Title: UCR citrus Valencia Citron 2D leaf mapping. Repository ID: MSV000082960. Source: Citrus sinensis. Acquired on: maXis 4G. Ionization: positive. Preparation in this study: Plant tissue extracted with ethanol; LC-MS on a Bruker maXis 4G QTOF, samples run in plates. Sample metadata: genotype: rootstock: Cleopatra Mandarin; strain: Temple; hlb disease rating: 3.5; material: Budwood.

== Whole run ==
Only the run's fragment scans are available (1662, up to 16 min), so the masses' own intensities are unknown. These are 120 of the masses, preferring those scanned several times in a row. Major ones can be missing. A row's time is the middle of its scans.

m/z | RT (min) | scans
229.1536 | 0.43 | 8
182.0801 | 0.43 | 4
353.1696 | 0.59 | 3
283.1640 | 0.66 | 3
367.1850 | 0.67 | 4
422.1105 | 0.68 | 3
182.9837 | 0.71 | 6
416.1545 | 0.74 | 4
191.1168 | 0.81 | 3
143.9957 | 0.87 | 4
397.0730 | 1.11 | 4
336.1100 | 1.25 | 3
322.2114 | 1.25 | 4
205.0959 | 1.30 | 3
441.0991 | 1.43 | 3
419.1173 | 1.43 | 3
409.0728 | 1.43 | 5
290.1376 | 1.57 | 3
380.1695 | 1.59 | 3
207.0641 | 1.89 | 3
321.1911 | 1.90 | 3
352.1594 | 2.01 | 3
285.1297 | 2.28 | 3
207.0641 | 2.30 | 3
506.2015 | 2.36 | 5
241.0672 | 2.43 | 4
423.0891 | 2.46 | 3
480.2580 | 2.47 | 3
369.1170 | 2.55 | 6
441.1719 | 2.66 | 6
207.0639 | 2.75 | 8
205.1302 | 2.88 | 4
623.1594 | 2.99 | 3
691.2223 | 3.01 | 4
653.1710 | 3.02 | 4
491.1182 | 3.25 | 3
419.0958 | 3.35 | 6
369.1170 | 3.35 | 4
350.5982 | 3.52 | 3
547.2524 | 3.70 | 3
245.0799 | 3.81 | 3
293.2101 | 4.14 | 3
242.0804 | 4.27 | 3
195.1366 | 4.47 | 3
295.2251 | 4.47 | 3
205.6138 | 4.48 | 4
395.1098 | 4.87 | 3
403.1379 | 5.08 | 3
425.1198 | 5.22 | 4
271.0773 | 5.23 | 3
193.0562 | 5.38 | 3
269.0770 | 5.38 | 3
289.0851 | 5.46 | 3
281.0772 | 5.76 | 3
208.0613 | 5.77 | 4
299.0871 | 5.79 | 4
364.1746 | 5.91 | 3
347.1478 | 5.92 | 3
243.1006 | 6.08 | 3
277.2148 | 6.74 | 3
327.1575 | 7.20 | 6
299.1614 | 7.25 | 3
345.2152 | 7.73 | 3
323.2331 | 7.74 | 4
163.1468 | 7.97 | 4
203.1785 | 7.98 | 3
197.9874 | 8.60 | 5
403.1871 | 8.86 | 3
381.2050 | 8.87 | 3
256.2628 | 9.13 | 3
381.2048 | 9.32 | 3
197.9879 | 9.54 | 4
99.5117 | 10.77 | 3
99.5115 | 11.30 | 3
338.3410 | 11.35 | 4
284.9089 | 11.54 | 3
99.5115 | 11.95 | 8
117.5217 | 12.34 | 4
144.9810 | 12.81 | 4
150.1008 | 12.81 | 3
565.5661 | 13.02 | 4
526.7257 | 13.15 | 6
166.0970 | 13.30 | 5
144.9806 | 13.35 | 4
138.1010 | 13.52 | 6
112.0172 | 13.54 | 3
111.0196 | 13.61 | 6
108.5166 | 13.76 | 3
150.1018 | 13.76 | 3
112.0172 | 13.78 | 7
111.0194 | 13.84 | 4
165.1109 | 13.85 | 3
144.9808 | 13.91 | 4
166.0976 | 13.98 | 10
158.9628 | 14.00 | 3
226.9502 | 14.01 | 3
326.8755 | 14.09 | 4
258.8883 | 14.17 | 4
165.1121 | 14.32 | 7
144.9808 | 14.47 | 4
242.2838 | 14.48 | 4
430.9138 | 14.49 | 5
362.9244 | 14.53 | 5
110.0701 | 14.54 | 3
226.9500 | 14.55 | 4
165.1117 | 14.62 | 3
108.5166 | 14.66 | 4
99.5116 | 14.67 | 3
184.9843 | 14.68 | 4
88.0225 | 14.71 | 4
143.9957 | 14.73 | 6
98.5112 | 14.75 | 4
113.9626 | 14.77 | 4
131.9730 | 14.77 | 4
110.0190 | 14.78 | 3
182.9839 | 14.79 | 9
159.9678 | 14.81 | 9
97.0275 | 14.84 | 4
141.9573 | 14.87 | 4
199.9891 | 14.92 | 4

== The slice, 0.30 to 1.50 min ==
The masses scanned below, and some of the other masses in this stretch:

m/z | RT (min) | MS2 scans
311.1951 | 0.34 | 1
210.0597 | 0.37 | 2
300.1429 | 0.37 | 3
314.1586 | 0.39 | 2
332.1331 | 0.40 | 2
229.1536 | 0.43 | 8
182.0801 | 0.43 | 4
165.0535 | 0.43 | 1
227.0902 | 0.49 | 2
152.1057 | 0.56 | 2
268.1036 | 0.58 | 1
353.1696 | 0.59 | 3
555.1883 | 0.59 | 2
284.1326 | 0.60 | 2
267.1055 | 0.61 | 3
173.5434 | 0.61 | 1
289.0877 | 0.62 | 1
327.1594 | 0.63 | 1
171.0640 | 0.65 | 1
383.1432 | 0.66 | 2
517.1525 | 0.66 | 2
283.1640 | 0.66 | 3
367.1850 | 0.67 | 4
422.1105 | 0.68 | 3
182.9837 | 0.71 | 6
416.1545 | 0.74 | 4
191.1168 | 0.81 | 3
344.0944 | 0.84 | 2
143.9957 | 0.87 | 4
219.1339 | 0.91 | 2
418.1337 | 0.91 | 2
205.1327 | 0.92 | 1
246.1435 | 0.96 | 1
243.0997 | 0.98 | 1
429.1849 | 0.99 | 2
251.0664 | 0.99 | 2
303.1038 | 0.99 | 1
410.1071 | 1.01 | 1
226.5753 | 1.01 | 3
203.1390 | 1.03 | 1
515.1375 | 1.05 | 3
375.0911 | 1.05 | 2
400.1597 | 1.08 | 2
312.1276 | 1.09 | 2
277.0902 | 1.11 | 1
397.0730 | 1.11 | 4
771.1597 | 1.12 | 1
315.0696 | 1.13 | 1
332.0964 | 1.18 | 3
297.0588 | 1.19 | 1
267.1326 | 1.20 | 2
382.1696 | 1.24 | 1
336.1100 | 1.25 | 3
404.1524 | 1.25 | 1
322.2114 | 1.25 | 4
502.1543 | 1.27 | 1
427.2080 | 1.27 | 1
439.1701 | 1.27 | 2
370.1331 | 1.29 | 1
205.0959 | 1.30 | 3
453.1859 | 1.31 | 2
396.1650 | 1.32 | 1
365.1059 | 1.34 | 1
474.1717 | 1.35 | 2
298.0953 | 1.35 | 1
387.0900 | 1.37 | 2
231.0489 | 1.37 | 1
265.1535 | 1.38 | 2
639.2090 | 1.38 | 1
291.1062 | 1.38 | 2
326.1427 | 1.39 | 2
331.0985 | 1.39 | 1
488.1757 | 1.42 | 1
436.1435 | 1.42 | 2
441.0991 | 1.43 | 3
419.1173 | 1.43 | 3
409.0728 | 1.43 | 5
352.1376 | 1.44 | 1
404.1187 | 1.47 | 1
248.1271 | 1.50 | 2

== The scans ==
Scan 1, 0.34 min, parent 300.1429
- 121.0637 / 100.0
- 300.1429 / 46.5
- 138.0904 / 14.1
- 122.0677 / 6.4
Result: Fragment formulas: 138.0904 C8H12NO+, 121.0637 C8H9O+. Ion C14H22NO6+, likely [M+H]+ of C14H21NO6; structure open.
Chance of each structure for C14H21NO6 [M+H]+: NCCc1ccc(OC2OC(CO)C(O)C(O)C2O)cc1 (in silico): 0.15 | something else: 0.85

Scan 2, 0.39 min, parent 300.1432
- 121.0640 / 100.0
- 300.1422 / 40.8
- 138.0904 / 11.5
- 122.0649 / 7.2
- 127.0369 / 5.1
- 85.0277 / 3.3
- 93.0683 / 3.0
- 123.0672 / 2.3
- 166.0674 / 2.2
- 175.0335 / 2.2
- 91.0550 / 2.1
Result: Peaks explained: 138.0904 C8H12NO+, 127.0369 C6H7O3+, 121.0640 C8H9O+. Ion C14H22NO6+, likely [M+H]+ of C14H21NO6; structure open.
Chance of each structure for C14H21NO6 [M+H]+: NCCc1ccc(OC2OC(CO)C(O)C(O)C2O)cc1 (in silico): 0.15 | something else: 0.85

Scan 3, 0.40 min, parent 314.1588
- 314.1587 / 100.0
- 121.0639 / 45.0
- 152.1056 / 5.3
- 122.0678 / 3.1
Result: Ion C15H24NO6+, likely [M+H]+ of C15H23NO6; structure open.
Chance of each structure for C15H23NO6 [M+H]+: CNCCc1ccc(OC2OC(CO)C(O)C(O)C2O)cc1 (in silico): 0.23 | something else: 0.77

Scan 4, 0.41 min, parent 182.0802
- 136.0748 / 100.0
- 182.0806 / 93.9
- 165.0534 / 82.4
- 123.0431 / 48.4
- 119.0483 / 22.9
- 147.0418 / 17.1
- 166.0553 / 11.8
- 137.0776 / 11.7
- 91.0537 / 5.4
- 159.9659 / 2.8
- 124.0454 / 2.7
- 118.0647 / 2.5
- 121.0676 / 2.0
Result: Assigned ions: 165.0534 C9H9O3+, 136.0748 C8H10NO+, 123.0431 C7H7O2+. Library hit: Tyrosine; C9H11NO3; [M+H]+; NC(Cc1ccc(O)cc1)C(=O)O.

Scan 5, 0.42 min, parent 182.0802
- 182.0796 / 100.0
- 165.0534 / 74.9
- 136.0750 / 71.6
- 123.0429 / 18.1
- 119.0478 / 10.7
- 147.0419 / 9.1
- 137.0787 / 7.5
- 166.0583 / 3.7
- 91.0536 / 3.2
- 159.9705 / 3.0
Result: Assigned product ions: 165.0534 C9H9O3+, 136.0750 C8H10NO+, 123.0429 C7H7O2+, 119.0478 C8H7O+. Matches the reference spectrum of Tyrosine. Formula C9H11NO3, ion [M+H]+, structure NC(Cc1ccc(O)cc1)C(=O)O.

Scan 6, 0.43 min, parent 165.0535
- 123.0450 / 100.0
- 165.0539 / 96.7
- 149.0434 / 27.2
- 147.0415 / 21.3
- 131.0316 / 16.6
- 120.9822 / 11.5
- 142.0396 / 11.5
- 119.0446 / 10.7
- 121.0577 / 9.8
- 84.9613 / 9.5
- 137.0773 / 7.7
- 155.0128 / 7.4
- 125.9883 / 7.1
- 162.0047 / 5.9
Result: Appears at about the same time as scan 4, and the two masses fit one molecule, C9H11NO3, as [M+H]+ there and [M+H-NH3]+ here. So this ion is probably C9H9O3+.

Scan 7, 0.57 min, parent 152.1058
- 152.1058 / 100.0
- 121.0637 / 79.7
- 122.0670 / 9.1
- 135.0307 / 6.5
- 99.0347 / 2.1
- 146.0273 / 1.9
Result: The ion is C9H14NO+.

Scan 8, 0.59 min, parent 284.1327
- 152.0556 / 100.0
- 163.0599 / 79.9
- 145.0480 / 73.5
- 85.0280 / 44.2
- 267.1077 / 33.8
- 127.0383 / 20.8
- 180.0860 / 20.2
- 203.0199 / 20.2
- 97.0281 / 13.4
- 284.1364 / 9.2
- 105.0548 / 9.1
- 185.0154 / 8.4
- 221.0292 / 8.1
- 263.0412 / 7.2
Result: Fragments: 267.1077 C10H19O8+, 163.0599 C6H11O5+, 152.0556 C4H10NO5+, 145.0480 C6H9O4+, 127.0383 C6H7O3+, 85.0280 C4H5O2+. The ion is C10H22NO8+.

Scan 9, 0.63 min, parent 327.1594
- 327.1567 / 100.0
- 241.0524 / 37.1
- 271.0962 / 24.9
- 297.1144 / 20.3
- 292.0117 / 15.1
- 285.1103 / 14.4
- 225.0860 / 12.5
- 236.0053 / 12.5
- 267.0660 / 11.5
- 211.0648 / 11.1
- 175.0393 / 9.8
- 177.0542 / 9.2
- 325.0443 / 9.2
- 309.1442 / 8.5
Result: Tentative composition C20H23O4+. A better scan would help confirm this.

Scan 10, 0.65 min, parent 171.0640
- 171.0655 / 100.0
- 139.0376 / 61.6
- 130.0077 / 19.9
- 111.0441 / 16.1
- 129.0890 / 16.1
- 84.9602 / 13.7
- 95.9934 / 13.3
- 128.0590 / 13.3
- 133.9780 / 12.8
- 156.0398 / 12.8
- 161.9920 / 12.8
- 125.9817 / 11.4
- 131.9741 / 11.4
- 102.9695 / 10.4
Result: Fragments: 139.0376 C7H7O3+, 111.0441 C6H7O2+. Ion C8H11O4+, likely [M+H]+ of C8H10O4; structure open.

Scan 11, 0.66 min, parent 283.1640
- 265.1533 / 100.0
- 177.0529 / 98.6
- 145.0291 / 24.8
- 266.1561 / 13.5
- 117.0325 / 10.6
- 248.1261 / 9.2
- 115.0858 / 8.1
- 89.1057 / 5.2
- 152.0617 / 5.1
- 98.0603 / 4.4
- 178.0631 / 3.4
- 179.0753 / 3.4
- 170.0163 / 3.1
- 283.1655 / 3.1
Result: Ion C14H23N2O4+, likely [M+H]+ of C14H22N2O4; structure open.

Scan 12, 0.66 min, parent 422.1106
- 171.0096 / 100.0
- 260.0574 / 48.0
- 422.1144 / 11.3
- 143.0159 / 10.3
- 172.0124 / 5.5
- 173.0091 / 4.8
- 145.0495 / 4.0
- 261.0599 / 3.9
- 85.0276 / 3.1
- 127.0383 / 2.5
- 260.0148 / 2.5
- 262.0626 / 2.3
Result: Fragments: 260.0574 C10H14NO5S+, 171.0096 C7H7O3S+. Ion C16H24NO10S+, likely [M+H]+ of C16H23NO10S; structure open.

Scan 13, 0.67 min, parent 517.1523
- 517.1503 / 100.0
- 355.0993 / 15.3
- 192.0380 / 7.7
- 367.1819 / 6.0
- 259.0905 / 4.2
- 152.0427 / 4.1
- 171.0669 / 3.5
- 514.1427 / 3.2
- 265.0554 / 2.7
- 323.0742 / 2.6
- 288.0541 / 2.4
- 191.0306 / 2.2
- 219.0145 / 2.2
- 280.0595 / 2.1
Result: Ion C20H30NaO14+, likely [M+Na]+ of C20H30O14; structure open. Another ion of the same compound would help confirm this.

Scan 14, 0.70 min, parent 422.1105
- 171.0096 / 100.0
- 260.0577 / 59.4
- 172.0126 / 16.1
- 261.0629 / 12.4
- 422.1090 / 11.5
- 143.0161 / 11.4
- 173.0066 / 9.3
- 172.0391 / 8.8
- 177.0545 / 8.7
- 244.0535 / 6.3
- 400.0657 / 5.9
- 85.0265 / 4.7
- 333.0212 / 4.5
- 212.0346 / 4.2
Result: Assigned ions: 173.0066 C6H5O6+, 171.0096 C7H7O3S+, 143.0161 C6H7O2S+. Ion C16H24NO10S+, likely [M+H]+ of C16H23NO10S; structure open.

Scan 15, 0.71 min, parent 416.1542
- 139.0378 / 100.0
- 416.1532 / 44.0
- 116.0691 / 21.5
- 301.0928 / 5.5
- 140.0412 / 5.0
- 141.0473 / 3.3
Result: Assigned product ions: 139.0378 C7H7O3+, 116.0691 C5H10NO2+. Ion C18H26NO10+, likely [M+H]+ of C18H25NO10; structure open.

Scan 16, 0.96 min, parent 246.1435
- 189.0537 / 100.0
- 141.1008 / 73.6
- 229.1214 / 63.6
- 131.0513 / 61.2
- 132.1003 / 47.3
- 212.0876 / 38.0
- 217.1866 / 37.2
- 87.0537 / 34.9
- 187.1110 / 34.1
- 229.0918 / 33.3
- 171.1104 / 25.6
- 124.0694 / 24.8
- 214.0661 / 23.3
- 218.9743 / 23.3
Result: Mass differences fit C2H5NO2 to 171.1104. Low-mass fragments fit 87.0537 C3H7N2O+.

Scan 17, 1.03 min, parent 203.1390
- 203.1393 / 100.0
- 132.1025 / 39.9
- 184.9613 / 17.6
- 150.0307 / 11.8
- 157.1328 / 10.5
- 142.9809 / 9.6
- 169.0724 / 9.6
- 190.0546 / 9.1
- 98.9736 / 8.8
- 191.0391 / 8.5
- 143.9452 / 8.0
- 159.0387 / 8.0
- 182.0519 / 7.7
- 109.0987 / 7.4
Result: Tentative composition C9H19N2O3+.

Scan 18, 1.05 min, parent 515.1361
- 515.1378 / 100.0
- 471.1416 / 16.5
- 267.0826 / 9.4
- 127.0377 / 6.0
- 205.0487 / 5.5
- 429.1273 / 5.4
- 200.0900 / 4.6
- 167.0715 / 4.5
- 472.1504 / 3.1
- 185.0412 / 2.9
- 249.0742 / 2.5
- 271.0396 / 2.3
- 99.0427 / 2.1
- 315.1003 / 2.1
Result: Fragment formulas: 471.1416 C19H28NaO12+, 271.0396 C9H12NaO8+, 249.0742 C13H13O5+, 205.0487 C11H9O4+, 185.0412 C6H10NaO5+, 127.0377 C6H7O3+. Tentative composition C20H28NaO14+.

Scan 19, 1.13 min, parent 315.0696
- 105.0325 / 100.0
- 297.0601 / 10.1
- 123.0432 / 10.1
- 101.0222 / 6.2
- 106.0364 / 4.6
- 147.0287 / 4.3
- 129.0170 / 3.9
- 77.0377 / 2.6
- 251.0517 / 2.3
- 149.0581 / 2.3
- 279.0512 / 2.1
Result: Peaks explained: 297.0601 C13H13O8+, 105.0325 C7H5O+. [M+H]+ of C13H14O9; best candidate, uncertain: 2-benzoyloxy-3,4,5-trihydroxyhexanedioic acid, O=C(OC(C(=O)O)C(O)C(O)C(O)C(=O)O)c1ccccc1.
Chance of each structure for C13H14O9 [M+H]+: 2-benzoyloxy-3,4,5-trihydroxyhexanedioic acid, O=C(OC(C(=O)O)C(O)C(O)C(O)C(=O)O)c1ccccc1: 0.65 | something else: 0.35

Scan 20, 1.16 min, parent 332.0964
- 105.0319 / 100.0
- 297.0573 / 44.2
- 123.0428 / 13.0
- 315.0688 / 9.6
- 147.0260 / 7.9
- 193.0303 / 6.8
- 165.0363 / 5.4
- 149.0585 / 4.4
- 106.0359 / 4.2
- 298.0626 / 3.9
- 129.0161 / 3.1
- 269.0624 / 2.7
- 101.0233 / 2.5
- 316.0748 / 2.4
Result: Appears at about the same time as scan 19, and the two masses fit one molecule, C13H14O9, as [M+H]+ there and [M+NH4]+ here. That would make the ion C13H18NO9+.
Chance of each structure for C13H14O9 [M+NH4]+: 2-benzoyloxy-3,4,5-trihydroxyhexanedioic acid, O=C(OC(C(=O)O)C(O)C(O)C(O)C(=O)O)c1ccccc1: 0.50 | O=C(OC(C(O)C(=O)O)C(O)C(O)C(=O)O)c1ccccc1 (in silico): 0.04 | something else: 0.46

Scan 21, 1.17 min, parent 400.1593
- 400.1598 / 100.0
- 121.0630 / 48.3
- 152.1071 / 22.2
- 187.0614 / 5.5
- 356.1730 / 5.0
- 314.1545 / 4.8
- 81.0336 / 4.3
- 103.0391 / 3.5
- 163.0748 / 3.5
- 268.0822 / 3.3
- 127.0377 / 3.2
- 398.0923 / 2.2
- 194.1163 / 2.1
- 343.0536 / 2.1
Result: Peaks explained: 152.1071 C9H14NO+, 121.0630 C8H9O+, 81.0336 C5H5O+. Ion C18H26NO9+, likely [M+H]+ of C18H25NO9; structure open.
Chance of each structure for C18H25NO9 [M+H]+: CNCCc1ccc(OC2OC(COC(=O)CC(=O)O)C(O)C(O)C2O)cc1 (in silico): 0.22 | something else: 0.78

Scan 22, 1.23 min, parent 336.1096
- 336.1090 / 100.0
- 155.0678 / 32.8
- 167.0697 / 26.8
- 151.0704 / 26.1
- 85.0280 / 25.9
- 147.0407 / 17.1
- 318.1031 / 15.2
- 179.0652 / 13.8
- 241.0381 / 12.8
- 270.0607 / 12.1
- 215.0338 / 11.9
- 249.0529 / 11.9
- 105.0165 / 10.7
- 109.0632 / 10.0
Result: Low-mass fragments fit 105.0165 C3H5O4+, 85.0280 C4H5O2+.

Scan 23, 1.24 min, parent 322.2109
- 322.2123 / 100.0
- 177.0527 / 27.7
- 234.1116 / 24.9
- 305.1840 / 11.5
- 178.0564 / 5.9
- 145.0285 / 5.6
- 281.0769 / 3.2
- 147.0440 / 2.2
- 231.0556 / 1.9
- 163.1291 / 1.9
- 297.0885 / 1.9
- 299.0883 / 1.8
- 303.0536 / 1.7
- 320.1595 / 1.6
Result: Ion C17H28N3O3+, likely [M+H]+ of C17H27N3O3; structure open.
Chance of each structure for C17H27N3O3 [M+H]+: COc1cc(C=CC(=O)NCCCNCCCCN)ccc1O (in silico): 0.18 | COc1cc(C=CC(=O)NCCCCNCCCN)ccc1O: 0.15 | something else: 0.67

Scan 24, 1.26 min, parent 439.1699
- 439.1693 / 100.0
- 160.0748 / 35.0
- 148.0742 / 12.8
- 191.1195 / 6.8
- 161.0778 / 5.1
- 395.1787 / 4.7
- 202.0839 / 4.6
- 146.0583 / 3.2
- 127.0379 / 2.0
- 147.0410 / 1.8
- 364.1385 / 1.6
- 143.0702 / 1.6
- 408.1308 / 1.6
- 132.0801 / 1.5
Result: Fragments: 395.1787 C19H27N2O7+, 160.0748 C10H10NO+, 148.0742 C9H10NO+. Ion C20H27N2O9+, likely [M+H]+ of C20H26N2O9; structure open.
Chance of each structure for C20H26N2O9 [M+H]+: CNCCc1c[nH]c2ccc(OC3OC(COC(=O)CC(=O)O)C(O)C(O)C3O)cc12 (in silico): 0.18 | something else: 0.82

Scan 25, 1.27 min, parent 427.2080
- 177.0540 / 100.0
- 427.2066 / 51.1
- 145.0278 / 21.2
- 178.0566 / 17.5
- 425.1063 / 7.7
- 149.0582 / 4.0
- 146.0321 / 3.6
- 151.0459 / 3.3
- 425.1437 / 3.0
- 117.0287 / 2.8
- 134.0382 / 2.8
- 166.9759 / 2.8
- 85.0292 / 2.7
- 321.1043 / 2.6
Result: Ion C20H31N2O8+, likely [M+H]+ of C20H30N2O8; structure open.
Chance of each structure for C20H30N2O8 [M+H]+: COc1cc(C=CC(=O)NCCCCN)ccc1OC1OC(CO)C(O)C(O)C1O (in silico): 0.23 | something else: 0.77

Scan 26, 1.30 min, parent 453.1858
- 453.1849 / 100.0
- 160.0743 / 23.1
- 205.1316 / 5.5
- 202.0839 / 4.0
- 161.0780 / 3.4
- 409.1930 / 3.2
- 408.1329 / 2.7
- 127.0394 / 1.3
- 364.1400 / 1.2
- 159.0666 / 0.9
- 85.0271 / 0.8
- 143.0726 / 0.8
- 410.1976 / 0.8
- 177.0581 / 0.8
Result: Peaks explained: 409.1930 C20H29N2O7+, 205.1316 C12H17N2O+, 202.0839 C12H12NO2+, 160.0743 C10H10NO+, 127.0394 C6H7O3+. Ion C21H29N2O9+, likely [M+H]+ of C21H28N2O9; structure open.
Chance of each structure for C21H28N2O9 [M+H]+: CN(C)CCc1c[nH]c2ccc(OC3OC(COC(=O)CC(=O)O)C(O)C(O)C3O)cc12 (in silico): 0.12 | CN(C)CCc1c[nH]c2cccc(OC3OC(COC(=O)CC(=O)O)C(O)C(O)C3O)c12 (in silico): 0.06 | something else: 0.82

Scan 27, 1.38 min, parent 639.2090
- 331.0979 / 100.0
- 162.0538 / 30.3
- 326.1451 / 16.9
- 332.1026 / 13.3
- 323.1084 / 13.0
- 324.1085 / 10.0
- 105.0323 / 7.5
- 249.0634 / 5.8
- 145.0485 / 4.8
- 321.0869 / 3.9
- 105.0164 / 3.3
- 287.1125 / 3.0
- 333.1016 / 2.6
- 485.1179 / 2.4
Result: Ion C24H40NaO18+, likely [2M+Na]+ of C12H20O9; structure open. Another ion of the same compound would help confirm this.

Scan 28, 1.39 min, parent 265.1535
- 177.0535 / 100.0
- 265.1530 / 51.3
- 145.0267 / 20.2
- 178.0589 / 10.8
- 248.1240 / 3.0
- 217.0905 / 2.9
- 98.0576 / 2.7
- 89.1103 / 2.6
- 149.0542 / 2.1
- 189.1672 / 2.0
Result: [M+H]+ of C14H20N2O3; best candidate, uncertain: Feruloylputrescine, COc1cc(C=CC(=O)NCCCCN)ccc1O. A better scan would help confirm this.
Chance of each structure for C14H20N2O3 [M+H]+: Feruloylputrescine, COc1cc(C=CC(=O)NCCCCN)ccc1O: 0.50 | COc1ccc(C=CC(=O)NCCCCN)cc1O: 0.13 | something else: 0.37

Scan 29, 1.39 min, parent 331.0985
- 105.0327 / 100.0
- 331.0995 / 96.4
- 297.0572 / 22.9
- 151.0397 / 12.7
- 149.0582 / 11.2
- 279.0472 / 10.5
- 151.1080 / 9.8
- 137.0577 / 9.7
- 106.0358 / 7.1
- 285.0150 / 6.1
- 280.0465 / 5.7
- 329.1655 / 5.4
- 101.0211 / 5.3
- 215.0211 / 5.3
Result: Appears at about the same time as scan 27, and the two masses fit one molecule, C12H20O9, as [2M+Na]+ there and [M+Na]+ here. So this ion is probably C12H20NaO9+.

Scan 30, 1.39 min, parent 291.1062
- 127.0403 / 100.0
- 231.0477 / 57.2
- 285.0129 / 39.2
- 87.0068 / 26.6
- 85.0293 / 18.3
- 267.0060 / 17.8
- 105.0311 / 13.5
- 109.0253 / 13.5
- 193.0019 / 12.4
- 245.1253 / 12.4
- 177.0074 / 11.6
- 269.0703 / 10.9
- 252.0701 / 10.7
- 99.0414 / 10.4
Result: Appears at about the same time as scan 27, and together they fit one molecule, C12H20O9, as [2M+Na]+ there and [M+H-H2O]+ here. That would make the ion C12H19O8+.

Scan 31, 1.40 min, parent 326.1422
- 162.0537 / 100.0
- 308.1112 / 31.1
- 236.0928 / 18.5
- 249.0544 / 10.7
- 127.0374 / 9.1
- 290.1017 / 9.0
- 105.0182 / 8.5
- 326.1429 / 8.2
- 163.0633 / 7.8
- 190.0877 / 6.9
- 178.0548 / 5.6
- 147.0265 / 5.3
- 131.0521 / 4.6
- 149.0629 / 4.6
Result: Appears at about the same time as scan 27, and together they fit one molecule, C12H20O9, as [2M+Na]+ there and [M+NH4]+ here. That would make the ion C12H24NO9+.

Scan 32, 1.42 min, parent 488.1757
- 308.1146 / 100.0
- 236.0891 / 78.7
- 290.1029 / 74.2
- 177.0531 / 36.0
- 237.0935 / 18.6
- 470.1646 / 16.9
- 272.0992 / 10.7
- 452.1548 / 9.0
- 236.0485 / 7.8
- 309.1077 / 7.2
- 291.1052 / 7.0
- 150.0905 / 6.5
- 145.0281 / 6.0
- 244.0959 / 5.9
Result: Assigned ions: 290.1029 C15H16NO5+, 236.0891 C12H14NO4+. Tentative composition C21H30NO12+.

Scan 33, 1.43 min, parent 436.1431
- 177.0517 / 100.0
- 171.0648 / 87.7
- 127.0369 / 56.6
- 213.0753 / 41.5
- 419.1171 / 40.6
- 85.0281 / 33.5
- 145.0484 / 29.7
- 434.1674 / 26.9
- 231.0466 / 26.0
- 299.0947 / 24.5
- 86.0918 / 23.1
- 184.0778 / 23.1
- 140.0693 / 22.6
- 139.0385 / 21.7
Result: The ion is C17H26NO12+. A better scan would help confirm this.

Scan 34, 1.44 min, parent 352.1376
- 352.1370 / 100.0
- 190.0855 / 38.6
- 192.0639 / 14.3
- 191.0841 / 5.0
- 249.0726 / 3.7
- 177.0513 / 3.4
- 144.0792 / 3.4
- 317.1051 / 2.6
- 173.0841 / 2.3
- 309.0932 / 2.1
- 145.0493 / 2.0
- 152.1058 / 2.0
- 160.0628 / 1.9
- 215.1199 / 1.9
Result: Ion C17H22NO7+, likely [M+H]+ of C17H21NO7; structure open. A better scan would help confirm this.
Chance of each structure for C17H21NO7 [M+H]+: Cn1c(=O)cc(COC2OC(CO)C(O)C(O)C2O)c2ccccc21 (in silico): 0.07 | Cn1c(COC2OC(CO)C(O)C(O)C2O)cc(=O)c2ccccc21 (in silico): 0.06 | something else: 0.87

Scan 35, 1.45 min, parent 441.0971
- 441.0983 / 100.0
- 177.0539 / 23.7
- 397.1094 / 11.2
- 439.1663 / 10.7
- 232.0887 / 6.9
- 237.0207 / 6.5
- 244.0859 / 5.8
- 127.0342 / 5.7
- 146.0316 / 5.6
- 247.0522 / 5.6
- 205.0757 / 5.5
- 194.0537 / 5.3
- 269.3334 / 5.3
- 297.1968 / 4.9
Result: Tentative composition C17H22NaO12+. A better scan would help confirm this.

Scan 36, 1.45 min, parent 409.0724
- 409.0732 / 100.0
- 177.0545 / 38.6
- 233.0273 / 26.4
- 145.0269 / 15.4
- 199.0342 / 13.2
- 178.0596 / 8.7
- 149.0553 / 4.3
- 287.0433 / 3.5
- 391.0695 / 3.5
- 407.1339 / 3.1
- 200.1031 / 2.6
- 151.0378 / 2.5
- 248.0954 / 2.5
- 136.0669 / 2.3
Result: Assigned product ions: 233.0273 C8H9O8+, 199.0342 C10H8NaO3+, 177.0545 C10H9O3+, 145.0269 C9H5O2+. Likely O-Feruloylgalactaric acid, COc1cc(C=CC(=O)OC(C(=O)O)C(O)C(O)C(O)C(=O)O)ccc1O (C16H18O11, [M+Na]+).
Chance of each structure for C16H18O11 [M+Na]+: O-Feruloylgalactaric acid, COc1cc(C=CC(=O)OC(C(=O)O)C(O)C(O)C(O)C(=O)O)ccc1O: 0.81 | something else: 0.19

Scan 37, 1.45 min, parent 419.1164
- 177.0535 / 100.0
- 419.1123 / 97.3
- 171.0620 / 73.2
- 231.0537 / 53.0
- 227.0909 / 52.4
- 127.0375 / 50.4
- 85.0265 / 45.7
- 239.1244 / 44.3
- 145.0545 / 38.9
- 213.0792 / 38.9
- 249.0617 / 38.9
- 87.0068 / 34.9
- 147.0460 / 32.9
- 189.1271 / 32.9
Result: Low-mass fragments fit 87.0068 C3H3O3+.

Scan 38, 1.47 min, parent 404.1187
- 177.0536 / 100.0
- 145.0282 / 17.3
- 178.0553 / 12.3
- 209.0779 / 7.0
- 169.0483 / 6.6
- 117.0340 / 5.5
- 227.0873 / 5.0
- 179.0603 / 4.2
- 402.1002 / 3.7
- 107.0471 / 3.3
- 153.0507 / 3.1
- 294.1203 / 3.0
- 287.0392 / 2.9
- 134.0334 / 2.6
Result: Comes out with scan 36, and together they fit one molecule, C16H18O11, as [M+Na]+ there and [M+NH4]+ here. Peaks explained: 209.0779 C11H13O4+, 177.0536 C10H9O3+, 169.0483 C8H9O4+, 145.0282 C9H5O2+. Likely O-Feruloylgalactaric acid, COc1cc(C=CC(=O)OC(C(=O)O)C(O)C(O)C(O)C(=O)O)ccc1O (C16H18O11, [M+NH4]+).
Chance of each structure for C16H18O11 [M+NH4]+: O-Feruloylgalactaric acid, COc1cc(C=CC(=O)OC(C(=O)O)C(O)C(O)C(O)C(=O)O)ccc1O: 0.77 | something else: 0.23

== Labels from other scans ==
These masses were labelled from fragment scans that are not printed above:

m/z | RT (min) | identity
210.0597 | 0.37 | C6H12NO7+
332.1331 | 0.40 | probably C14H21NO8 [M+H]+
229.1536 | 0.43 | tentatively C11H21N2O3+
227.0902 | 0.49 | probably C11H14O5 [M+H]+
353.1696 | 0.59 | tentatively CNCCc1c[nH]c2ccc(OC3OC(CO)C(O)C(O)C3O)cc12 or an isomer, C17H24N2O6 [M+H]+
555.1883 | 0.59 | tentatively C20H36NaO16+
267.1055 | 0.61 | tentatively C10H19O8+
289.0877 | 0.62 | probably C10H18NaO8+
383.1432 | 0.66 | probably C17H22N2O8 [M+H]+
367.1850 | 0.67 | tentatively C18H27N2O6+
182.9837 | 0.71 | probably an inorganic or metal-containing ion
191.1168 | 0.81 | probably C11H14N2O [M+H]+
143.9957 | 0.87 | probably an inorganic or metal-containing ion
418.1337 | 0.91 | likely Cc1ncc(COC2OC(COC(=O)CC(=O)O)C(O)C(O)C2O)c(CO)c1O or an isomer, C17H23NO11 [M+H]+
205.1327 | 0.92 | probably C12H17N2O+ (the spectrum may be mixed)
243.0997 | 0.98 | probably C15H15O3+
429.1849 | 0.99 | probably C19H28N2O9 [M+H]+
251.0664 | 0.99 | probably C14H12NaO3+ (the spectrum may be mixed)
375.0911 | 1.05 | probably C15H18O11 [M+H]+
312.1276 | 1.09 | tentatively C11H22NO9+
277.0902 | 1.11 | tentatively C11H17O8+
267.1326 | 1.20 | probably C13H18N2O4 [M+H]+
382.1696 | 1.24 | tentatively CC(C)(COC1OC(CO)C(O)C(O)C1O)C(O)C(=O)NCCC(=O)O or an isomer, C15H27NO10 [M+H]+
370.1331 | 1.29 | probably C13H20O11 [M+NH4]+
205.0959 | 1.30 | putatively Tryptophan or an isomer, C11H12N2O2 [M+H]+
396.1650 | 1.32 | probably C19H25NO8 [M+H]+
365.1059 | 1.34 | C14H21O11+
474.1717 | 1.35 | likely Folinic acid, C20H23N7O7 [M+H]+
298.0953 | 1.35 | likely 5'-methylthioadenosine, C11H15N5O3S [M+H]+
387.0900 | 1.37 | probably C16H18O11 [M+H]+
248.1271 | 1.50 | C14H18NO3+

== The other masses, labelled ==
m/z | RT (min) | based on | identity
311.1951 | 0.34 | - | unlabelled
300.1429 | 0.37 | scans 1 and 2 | probably C14H21NO6 [M+H]+
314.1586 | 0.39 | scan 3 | probably C15H23NO6 [M+H]+
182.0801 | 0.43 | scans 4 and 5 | putatively Tyrosine, C9H11NO3 [M+H]+
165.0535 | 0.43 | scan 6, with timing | probably [M+H-NH3]+ of the molecule that gives 182.0801 (putatively Tyrosine)
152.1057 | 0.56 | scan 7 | C9H14NO+
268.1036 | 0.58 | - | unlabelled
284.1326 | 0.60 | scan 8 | C10H22NO8+
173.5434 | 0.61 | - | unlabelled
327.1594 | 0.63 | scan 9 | tentatively C20H23O4+
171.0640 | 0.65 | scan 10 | probably C8H10O4 [M+H]+
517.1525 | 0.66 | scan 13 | probably C20H30O14 [M+Na]+
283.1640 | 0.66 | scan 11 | probably C14H22N2O4 [M+H]+
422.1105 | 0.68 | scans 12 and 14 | probably C16H23NO10S [M+H]+
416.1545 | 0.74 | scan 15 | probably C18H25NO10 [M+H]+
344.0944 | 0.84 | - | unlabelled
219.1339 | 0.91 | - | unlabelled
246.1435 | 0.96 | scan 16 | unlabelled
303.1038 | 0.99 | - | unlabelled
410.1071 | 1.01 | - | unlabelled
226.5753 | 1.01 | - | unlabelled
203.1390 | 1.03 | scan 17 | tentatively C9H19N2O3+
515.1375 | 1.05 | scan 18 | tentatively C20H28NaO14+
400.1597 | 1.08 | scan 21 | probably C18H25NO9 [M+H]+
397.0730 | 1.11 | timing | probably [M+Na]+ of the molecule that gives 375.0911 (C15H18O11)
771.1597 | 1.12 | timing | probably [2M+Na]+ of the molecule that gives 375.0911 (C15H18O11)
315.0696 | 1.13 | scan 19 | tentatively 2-benzoyloxy-3,4,5-trihydroxyhexanedioic acid, C13H14O9 [M+H]+
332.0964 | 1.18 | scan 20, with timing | probably [M+NH4]+ of the molecule that gives 315.0696 (C13H14O9)
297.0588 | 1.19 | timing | probably [M+H-H2O]+ of the molecule that gives 315.0696 (C13H14O9)
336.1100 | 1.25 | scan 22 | unlabelled
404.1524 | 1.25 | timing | probably [M+Na]+ of the molecule that gives 382.1696 (C15H27NO10)
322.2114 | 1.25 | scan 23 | probably C17H27N3O3 [M+H]+
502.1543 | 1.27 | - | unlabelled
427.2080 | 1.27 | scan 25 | probably C20H30N2O8 [M+H]+
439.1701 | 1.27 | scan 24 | probably C20H26N2O9 [M+H]+
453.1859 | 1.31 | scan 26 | probably C21H28N2O9 [M+H]+
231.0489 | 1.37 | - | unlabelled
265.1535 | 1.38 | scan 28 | tentatively Feruloylputrescine, C14H20N2O3 [M+H]+
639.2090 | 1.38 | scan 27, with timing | probably [2M+Na]+ of the molecule that gives 331.0985 (C12H20O9)
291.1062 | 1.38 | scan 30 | tentatively C12H19O8+
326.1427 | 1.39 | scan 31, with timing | probably [M+NH4]+ of the molecule that gives 331.0985 (C12H20O9)
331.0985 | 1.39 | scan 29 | probably C12H20O9 [M+Na]+
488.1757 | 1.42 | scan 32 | tentatively C21H30NO12+
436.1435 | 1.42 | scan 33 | probably C17H26NO12+
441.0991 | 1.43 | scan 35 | tentatively C17H22NaO12+
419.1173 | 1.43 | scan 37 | unlabelled
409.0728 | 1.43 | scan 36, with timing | probably [M+Na]+ of the molecule that gives 404.1187 (likely O-Feruloylgalactaric acid)
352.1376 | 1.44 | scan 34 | probably C17H21NO7 [M+H]+
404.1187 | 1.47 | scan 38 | likely O-Feruloylgalactaric acid, C16H18O11 [M+NH4]+

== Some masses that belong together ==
- At 0.43 min, 2 masses probably come from one molecule, putatively Tyrosine (C9H11NO3): 182.0801 [M+H]+ and 165.0535 [M+H-NH3]+.
- At 1.05 min, 3 masses probably come from one molecule, C15H18O11: 375.0911 [M+H]+, 397.0730 [M+Na]+ and 771.1597 [2M+Na]+.
- At 1.13 min, 3 masses probably come from one molecule, tentatively 2-benzoyloxy-3,4,5-trihydroxyhexanedioic acid (C13H14O9): 315.0696 [M+H]+, 332.0964 [M+NH4]+ and 297.0588 [M+H-H2O]+.
- At 1.24 min, 2 masses probably come from one molecule, tentatively CC(C)(COC1OC(CO)C(O)C(O)C1O)C(O)C(=O)NCCC(=O)O or an isomer (C15H27NO10): 382.1696 [M+H]+ and 404.1524 [M+Na]+.
- At 1.39 min, 3 masses probably come from one molecule, C12H20O9: 331.0985 [M+Na]+, 326.1427 [M+NH4]+ and 639.2090 [2M+Na]+.
- At 1.47 min, 2 masses probably come from one molecule, likely O-Feruloylgalactaric acid (C16H18O11): 404.1187 [M+NH4]+ and 409.0728 [M+Na]+.